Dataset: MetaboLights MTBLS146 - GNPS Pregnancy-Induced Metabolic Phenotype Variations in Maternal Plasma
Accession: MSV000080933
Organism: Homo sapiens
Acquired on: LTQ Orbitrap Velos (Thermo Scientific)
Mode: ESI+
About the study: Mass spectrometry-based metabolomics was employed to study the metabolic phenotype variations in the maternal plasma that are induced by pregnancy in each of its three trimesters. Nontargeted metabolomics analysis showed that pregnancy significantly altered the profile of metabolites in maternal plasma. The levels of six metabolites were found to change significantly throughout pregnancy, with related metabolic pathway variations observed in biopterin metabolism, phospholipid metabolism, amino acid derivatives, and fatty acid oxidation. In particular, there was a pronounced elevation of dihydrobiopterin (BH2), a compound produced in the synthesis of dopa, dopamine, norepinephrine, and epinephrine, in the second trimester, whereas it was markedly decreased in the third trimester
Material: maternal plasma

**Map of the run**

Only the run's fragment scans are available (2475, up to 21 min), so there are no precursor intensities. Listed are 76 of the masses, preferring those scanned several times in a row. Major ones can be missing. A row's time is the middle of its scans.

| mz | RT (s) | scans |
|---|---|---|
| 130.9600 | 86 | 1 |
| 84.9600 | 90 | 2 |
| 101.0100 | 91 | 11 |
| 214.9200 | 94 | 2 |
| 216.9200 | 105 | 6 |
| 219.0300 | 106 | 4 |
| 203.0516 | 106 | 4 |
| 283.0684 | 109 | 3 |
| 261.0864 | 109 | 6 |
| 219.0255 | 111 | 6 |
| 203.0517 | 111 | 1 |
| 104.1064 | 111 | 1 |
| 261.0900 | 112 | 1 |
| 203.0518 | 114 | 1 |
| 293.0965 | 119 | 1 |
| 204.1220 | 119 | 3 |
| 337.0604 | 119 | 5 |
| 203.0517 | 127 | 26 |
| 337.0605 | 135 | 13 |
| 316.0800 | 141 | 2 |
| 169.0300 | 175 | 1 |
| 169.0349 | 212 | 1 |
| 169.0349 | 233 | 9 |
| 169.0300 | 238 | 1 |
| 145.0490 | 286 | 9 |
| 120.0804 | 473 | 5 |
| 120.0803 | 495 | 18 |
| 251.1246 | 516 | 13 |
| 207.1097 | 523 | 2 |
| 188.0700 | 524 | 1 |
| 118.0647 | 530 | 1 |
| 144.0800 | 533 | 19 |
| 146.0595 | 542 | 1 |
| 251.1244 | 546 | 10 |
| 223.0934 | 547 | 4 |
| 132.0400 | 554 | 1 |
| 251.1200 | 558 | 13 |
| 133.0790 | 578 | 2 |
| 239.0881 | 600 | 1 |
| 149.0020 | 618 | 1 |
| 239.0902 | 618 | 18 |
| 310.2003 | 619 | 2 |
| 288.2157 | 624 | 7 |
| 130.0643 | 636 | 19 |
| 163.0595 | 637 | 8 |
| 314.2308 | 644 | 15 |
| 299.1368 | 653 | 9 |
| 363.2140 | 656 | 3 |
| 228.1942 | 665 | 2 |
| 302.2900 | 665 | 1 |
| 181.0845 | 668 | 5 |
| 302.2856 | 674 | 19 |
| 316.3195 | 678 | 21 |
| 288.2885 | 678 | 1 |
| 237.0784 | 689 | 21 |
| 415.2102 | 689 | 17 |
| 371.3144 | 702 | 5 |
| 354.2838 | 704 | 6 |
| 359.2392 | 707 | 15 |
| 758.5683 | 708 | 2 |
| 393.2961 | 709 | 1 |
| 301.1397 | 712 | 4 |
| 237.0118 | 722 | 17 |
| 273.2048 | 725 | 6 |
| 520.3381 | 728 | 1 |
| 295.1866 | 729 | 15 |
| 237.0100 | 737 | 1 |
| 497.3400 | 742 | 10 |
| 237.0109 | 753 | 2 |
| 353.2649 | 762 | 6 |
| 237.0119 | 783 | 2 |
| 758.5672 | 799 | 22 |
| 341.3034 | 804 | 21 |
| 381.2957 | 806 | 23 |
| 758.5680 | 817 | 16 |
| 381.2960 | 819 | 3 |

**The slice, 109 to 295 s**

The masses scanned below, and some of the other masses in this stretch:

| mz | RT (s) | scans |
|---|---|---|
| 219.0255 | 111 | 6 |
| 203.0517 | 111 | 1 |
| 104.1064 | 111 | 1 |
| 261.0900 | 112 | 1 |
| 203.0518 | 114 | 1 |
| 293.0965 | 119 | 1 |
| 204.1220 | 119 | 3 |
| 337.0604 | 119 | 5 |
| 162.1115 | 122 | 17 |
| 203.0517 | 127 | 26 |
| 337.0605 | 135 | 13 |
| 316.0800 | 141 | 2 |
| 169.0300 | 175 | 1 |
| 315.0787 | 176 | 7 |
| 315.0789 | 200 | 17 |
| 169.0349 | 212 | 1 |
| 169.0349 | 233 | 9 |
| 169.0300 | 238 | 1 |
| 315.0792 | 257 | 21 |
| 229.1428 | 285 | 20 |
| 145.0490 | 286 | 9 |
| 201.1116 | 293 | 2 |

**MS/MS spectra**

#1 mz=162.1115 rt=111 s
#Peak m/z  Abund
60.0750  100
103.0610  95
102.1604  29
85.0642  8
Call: Ion formula probably C7H16NO3+. A better scan would help confirm this. Much of the strong signal is not assigned to this ion.

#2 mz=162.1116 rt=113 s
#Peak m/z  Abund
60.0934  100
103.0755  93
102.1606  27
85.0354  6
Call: Ion formula probably C7H16NO3+. A better scan would help confirm this. Much of the strong signal is not assigned to this ion.

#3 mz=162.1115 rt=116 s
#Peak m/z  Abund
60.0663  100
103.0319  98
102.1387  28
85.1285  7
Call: Composition C7H16NO3+; not identified further. A better scan would help confirm this. Much of the strong signal is not assigned to this ion.

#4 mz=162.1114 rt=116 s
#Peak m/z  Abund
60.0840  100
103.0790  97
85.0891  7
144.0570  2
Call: Ion formula probably C7H16NO3+. A better scan would help confirm this. Much of the strong signal is not assigned to this ion.

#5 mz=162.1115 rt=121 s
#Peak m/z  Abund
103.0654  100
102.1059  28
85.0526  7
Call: Ion formula probably C7H16NO3+. A better scan would help confirm this. Much of the strong signal is not assigned to this ion.

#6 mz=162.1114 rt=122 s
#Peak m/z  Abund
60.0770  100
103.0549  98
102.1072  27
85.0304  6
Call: Ion formula probably C7H16NO3+. A better scan would help confirm this. Much of the strong signal is not assigned to this ion.

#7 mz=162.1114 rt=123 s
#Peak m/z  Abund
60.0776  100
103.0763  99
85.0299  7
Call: Ion formula probably C7H16NO3+. A better scan would help confirm this. Much of the strong signal is not assigned to this ion.

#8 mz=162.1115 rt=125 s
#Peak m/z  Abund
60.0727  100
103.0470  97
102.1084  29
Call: Ion formula probably C7H16NO3+. A better scan would help confirm this. Much of the strong signal is not assigned to this ion.

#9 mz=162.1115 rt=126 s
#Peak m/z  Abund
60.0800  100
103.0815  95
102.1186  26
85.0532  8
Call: Ion formula probably C7H16NO3+. A better scan would help confirm this. Much of the strong signal is not assigned to this ion.

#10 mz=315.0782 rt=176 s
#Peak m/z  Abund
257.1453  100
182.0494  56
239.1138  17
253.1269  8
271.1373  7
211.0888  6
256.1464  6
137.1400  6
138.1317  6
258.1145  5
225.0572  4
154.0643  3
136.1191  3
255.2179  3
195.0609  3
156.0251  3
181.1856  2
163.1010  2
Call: Ion formula probably C10H16N2NaO8+. A better scan would help confirm this. Much of the strong signal is not assigned to this ion.

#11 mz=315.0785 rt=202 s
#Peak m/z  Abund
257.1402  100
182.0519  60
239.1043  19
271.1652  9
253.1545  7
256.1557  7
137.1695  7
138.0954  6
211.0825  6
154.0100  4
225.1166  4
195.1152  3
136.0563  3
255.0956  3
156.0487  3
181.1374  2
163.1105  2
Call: Ion formula probably C10H16N2NaO8+. A better scan would help confirm this. Much of the strong signal is not assigned to this ion.

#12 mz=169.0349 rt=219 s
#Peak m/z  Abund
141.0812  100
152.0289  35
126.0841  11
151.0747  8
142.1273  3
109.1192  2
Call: Ion formula probably C5H5N4O3+. A better scan would help confirm this. Much of the strong signal is not assigned to this ion.

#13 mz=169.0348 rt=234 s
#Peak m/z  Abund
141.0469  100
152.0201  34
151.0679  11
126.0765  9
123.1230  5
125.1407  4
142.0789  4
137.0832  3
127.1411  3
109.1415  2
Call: Ion formula probably C5H5N4O3+. A better scan would help confirm this. Much of the strong signal is not assigned to this ion.

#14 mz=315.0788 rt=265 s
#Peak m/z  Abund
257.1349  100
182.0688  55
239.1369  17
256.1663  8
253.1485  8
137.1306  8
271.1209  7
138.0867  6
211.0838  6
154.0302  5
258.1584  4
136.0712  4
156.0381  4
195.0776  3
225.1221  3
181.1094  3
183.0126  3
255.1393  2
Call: Ion formula probably C10H16N2NaO8+. A better scan would help confirm this. Much of the strong signal is not assigned to this ion.

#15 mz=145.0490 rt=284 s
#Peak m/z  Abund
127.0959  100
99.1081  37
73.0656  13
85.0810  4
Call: Ion formula probably C6H9O4+. Much of the strong signal is not assigned to this ion.

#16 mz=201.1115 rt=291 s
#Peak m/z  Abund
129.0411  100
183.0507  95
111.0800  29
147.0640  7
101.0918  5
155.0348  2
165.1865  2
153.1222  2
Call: Ion formula probably C10H17O4+. A better scan would help confirm this. Much of the strong signal is not assigned to this ion.

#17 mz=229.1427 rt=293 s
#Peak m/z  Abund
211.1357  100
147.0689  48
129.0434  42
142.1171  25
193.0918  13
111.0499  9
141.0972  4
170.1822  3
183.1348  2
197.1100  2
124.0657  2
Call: Ion formula probably C12H21O4+. A better scan would help confirm this. Much of the strong signal is not assigned to this ion.

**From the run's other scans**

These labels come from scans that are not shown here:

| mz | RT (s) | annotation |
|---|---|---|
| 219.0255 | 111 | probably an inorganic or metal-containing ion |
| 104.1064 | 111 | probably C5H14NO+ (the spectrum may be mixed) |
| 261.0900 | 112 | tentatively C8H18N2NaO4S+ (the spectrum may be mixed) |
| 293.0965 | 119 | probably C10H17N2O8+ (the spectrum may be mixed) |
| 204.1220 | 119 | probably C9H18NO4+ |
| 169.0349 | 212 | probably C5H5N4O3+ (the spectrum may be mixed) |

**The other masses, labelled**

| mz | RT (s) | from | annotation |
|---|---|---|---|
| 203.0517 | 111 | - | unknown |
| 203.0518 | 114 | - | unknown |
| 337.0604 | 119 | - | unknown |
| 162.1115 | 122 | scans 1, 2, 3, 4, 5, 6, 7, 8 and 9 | tentatively C7H16NO3+ (the spectrum may be mixed) |
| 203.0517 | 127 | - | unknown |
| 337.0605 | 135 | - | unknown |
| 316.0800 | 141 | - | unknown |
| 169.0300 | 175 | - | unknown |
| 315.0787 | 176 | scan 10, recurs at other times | tentatively C10H16N2NaO8+ (the spectrum may be mixed) (perhaps background, or a peak's tail) |
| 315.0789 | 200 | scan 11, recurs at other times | tentatively C10H16N2NaO8+ (the spectrum may be mixed) (perhaps background, or a peak's tail) |
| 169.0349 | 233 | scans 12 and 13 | tentatively C5H5N4O3+ (the spectrum may be mixed) |
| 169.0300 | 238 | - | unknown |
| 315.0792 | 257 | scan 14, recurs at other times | tentatively C10H16N2NaO8+ (the spectrum may be mixed) (perhaps background, or a peak's tail) |
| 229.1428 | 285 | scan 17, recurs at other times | tentatively C12H21O4+ (the spectrum may be mixed) (perhaps background, or a peak's tail) |
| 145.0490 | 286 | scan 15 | tentatively C6H9O4+ (the spectrum may be mixed) |
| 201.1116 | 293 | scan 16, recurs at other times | tentatively C10H17O4+ (the spectrum may be mixed) (perhaps background, or a peak's tail) |